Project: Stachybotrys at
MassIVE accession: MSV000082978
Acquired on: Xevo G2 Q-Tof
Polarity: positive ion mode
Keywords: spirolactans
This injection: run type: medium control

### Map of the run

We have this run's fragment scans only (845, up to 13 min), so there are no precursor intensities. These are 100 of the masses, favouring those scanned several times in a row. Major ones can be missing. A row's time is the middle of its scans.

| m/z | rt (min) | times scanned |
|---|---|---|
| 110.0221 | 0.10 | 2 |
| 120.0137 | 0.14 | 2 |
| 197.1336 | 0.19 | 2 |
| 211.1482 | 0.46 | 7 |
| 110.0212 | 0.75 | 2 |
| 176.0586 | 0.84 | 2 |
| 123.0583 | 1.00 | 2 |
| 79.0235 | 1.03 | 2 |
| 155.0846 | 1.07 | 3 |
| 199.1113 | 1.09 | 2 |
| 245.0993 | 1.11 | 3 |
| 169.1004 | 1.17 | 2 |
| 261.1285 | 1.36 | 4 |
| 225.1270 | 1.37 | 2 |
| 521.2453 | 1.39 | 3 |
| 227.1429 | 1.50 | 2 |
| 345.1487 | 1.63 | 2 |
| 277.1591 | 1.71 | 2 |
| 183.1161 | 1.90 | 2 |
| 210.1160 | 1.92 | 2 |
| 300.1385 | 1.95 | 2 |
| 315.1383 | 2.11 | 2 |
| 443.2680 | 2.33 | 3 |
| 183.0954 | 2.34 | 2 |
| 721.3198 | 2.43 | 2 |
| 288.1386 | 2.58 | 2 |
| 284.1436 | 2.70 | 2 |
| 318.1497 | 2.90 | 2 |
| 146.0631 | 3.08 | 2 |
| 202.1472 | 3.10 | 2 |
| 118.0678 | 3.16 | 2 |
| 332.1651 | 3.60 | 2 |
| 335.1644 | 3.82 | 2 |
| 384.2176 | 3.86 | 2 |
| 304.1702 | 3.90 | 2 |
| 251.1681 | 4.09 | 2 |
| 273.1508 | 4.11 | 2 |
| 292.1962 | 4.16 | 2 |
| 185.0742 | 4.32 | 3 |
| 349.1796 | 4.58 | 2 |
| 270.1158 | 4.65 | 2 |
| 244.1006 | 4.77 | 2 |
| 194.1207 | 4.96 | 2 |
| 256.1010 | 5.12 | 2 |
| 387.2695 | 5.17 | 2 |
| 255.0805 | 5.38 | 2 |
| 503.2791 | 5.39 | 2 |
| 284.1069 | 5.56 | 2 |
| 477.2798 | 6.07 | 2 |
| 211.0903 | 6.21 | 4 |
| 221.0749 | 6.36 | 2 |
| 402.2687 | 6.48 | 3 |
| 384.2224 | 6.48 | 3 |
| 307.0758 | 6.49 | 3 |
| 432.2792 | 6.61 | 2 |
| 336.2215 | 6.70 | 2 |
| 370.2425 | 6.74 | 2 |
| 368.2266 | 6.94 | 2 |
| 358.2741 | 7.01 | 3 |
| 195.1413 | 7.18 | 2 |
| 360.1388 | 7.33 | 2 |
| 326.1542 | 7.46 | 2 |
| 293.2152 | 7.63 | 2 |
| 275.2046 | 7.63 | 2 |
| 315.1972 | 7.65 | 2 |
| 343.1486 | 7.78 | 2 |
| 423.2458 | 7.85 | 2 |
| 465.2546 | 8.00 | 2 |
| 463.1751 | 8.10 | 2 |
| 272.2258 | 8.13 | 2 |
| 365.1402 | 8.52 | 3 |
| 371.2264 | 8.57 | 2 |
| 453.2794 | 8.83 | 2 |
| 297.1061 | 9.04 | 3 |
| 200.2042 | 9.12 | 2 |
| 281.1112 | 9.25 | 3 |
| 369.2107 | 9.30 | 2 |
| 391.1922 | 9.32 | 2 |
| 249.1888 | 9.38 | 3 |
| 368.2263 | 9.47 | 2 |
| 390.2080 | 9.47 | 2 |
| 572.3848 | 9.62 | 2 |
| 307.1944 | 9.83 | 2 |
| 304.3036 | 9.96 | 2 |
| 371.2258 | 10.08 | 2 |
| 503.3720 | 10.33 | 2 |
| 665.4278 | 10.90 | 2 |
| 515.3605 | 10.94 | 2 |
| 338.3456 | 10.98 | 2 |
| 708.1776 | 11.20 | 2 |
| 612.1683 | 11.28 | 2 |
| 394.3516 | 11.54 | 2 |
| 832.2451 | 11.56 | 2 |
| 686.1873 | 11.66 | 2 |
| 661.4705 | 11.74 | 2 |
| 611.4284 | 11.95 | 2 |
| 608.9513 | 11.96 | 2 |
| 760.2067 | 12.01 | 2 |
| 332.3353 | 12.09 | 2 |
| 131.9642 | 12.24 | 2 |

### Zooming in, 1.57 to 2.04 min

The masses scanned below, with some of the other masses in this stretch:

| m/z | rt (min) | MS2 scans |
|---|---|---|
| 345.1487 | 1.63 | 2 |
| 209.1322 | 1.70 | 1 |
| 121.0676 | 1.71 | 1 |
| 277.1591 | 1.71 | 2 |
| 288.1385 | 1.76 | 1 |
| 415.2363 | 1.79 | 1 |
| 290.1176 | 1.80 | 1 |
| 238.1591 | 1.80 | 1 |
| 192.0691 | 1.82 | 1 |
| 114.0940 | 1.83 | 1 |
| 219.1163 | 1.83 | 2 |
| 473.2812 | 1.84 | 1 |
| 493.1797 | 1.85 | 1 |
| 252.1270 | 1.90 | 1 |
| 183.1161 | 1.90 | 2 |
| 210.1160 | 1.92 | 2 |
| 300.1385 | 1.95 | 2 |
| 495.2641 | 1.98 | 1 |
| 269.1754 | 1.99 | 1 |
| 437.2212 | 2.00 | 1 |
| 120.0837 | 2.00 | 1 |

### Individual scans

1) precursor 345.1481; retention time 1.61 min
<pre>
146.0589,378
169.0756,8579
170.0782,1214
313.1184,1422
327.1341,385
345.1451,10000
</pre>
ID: Mass differences fit CH4O to 313.1184. Fragments: 327.1341 C18H19N2O4+, 313.1184 C17H17N2O4+, 169.0756 C11H9N2+. C18H21N2O5+; most likely C18H20N2O5 as [M+H]+. No structure assigned. (p = 0.83)

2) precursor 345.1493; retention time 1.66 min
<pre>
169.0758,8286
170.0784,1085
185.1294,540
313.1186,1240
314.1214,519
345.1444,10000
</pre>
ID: Mass differences fit CH4O to 313.1186. C18H21N2O5+; most likely C18H20N2O5 as [M+H]+. No structure assigned. (p = 0.84)

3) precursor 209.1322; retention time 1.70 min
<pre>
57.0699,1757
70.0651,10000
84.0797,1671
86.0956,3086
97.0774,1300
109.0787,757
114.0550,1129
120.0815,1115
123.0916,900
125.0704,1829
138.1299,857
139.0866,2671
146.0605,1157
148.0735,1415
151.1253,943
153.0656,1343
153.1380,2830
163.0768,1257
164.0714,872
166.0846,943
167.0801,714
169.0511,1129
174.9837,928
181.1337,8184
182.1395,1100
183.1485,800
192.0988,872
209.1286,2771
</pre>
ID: Low-mass fragments fit 86.0956 C5H12N+, 57.0699 C4H9+.

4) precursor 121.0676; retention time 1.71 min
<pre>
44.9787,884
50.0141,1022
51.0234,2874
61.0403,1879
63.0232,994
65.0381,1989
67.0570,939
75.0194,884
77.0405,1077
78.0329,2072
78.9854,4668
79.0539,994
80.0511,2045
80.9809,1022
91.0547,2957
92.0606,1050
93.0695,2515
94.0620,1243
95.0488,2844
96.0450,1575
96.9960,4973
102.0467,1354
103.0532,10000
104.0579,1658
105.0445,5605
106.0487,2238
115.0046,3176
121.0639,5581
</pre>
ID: Mass differences fit CH2O to 91.0547.

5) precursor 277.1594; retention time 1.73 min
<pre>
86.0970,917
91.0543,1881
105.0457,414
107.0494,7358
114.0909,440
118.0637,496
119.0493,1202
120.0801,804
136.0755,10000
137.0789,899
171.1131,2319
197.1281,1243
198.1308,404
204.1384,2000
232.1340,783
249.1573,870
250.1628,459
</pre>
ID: Peaks explained: 204.1384 C13H18NO+, 197.1281 C10H17N2O2+, 171.1131 C8H15N2O2+, 136.0755 C8H10NO+, 107.0494 C7H7O+, 91.0543 C7H7+. Tentatively Cyclo(Tyr-Leu), CC(C)CC1NC(=O)C(Cc2ccc(O)cc2)NC1=O or a related isomer (C15H20N2O3, [M+H]+). (p = 0.58) Likely class: Carboxylic acids and derivatives.

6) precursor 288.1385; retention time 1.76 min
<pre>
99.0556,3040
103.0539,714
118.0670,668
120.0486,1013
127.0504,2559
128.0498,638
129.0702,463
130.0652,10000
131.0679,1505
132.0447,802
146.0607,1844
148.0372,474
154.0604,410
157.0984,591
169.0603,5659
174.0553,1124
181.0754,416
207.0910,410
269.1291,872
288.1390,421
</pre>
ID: Low-mass fragments fit 130.0652 C9H8N+, 128.0498 C9H6N+, 103.0539 C8H7+, 99.0556 C4H7N2O+. Candidate ion formulas, none certain: C15H18N3O3+ 0.10.

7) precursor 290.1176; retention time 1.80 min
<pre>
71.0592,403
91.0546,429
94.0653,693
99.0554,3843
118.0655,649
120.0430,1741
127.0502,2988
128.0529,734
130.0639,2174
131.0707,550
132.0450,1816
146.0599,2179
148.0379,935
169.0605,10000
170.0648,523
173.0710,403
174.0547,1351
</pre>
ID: Candidate ion formulas, none certain: C11H20N3O4S+ 0.53; C14H16N3O4+ 0.19. Top candidate: [M+H]+ of C11H19N3O4S. Under C11H20N3O4S+: assigned ions: 169.0605 C7H9N2O3+, 146.0599 C9H8NO+, 132.0450 C8H6NO+, 130.0639 C9H8N+, 127.0502 C5H7N2O2+, 99.0554 C4H7N2O+.

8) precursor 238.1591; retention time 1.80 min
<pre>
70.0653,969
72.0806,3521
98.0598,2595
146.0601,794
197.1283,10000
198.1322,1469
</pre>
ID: Assigned ions: 197.1283 C10H17N2O2+, 72.0806 C4H10N+. Best ion formula, uncertain: C12H20N3O2+. (p = 0.55)

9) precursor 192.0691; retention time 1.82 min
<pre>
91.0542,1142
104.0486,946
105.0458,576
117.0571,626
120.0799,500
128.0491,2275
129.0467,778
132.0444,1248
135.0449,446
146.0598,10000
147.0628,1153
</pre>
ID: Low-mass fragments fit 120.0799 C8H10N+.

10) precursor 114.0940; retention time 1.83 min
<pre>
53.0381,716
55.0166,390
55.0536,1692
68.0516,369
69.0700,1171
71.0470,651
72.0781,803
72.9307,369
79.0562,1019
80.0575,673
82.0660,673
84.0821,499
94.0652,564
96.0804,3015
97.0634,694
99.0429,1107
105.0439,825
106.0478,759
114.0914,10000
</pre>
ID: Mass differences fit CH2O to 84.0821, CH4O to 82.0660, H2O + NH3 to 79.0562, C2H6O to 68.0516. Low-mass fragments fit 82.0660 C5H8N+.

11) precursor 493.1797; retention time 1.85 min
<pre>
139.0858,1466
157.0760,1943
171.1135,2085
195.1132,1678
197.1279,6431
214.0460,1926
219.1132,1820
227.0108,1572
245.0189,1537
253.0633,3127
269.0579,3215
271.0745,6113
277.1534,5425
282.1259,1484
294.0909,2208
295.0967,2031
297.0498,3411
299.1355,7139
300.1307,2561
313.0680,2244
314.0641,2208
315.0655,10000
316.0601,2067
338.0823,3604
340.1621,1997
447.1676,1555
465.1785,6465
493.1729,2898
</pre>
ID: Mass differences fit CO to 465.1785, CH2O2 to 447.1676.

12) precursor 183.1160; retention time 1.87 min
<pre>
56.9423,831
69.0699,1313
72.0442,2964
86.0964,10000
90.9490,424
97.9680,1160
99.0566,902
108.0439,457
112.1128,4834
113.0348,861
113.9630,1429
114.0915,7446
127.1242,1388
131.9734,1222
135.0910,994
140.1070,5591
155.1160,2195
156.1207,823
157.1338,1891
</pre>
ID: Low-mass fragments fit 69.0699 C5H9+.

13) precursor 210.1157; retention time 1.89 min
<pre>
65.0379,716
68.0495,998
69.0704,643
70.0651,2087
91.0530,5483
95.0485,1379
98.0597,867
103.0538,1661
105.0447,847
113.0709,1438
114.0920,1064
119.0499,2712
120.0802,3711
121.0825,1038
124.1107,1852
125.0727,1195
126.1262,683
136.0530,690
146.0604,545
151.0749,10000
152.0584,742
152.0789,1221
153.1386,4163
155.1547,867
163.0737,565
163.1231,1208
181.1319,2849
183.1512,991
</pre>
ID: Mass differences fit C3H9NO2 to 119.0499. Fragments: 151.0749 C9H11O2+, 91.0530 C7H7+. C11H16NO3+; most likely C11H15NO3 as [M+H]+. No structure assigned. (p = 0.82)

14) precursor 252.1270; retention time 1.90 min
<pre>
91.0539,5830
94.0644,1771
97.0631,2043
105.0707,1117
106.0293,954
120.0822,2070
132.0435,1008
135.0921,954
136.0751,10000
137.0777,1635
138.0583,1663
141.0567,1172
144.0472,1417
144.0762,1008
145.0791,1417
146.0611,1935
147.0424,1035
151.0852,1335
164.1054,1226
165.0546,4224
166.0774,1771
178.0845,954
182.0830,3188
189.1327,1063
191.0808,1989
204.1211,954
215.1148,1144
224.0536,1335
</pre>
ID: Mass differences fit C5H8O4 to 120.0822. Peaks explained: 165.0546 C9H9O3+, 136.0751 C8H10NO+, 91.0539 C7H7+. Best ion formula, uncertain: C13H18NO4+.

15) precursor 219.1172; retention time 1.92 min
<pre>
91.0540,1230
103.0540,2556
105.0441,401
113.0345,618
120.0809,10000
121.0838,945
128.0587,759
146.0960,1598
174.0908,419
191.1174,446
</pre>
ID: No annotation.

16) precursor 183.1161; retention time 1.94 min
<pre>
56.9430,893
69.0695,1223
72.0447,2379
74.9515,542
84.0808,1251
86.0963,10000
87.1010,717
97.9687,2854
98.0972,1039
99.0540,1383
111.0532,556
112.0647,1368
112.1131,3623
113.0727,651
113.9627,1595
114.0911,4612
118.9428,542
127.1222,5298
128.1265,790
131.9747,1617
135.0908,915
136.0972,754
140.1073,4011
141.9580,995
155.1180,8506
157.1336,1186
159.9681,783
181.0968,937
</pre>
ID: Mass differences fit HNCO to 140.1073.

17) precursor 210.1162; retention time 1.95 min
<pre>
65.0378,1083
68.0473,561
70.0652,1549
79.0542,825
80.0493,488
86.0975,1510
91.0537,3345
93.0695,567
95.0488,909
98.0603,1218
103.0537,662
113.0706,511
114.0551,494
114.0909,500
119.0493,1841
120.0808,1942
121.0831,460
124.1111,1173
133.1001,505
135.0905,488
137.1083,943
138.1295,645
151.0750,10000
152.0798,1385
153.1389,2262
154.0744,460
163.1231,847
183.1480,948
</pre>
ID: Assigned product ions: 151.0750 C9H11O2+, 91.0537 C7H7+. C11H16NO3+; most likely C11H15NO3 as [M+H]+. No structure assigned. (p = 0.83)

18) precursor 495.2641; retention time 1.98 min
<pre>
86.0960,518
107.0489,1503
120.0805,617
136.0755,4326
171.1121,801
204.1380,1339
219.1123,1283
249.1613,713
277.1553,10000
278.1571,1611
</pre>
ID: Assigned ions: 277.1553 C15H21N2O3+, 219.1123 C12H15N2O2+, 204.1380 C13H18NO+, 171.1121 C8H15N2O2+, 136.0755 C8H10NO+, 107.0489 C7H7O+. C27H35N4O5+; most likely C27H34N4O5 as [M+H]+. No structure assigned. (p = 0.70)

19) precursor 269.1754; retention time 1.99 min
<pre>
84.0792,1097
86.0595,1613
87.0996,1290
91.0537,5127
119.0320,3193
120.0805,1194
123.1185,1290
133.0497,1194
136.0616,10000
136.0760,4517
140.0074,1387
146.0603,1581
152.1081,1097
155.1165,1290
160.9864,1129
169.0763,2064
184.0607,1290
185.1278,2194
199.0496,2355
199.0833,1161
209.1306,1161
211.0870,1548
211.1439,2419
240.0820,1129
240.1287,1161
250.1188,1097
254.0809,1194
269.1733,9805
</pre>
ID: Low-mass fragments fit 120.0805 C8H10N+, 91.0537 C7H7+.

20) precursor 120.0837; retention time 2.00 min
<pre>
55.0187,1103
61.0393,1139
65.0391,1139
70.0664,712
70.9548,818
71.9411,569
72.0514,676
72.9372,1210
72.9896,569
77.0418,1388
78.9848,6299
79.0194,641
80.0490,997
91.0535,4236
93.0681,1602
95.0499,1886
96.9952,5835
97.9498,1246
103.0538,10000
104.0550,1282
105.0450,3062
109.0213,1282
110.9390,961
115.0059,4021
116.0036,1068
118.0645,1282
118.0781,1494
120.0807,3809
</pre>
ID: No confident match or formula.

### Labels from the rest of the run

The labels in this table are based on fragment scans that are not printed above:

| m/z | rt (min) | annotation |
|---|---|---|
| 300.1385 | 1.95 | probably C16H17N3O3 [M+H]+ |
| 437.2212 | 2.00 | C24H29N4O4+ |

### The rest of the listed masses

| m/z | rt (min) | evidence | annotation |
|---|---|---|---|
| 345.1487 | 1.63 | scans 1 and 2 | probably C18H20N2O5 [M+H]+ |
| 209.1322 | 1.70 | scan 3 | unknown |
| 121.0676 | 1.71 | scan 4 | unknown |
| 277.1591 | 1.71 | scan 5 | tentatively Cyclo(Tyr-Leu) or an isomer, C15H20N2O3 [M+H]+ |
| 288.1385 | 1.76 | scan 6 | unknown |
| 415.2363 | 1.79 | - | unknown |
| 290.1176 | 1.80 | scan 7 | unknown |
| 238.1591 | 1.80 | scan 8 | tentatively C12H20N3O2+ |
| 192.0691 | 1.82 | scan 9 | unknown |
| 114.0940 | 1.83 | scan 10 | unknown |
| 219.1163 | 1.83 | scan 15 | unknown |
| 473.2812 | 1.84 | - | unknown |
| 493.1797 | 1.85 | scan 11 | unknown |
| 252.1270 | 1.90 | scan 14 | tentatively C13H18NO4+ |
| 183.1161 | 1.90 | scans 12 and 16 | unknown |
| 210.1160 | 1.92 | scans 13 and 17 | probably C11H15NO3 [M+H]+ |
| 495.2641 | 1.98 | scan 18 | probably C27H34N4O5 [M+H]+ |
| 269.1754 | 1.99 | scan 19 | unknown |
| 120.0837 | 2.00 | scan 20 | unknown |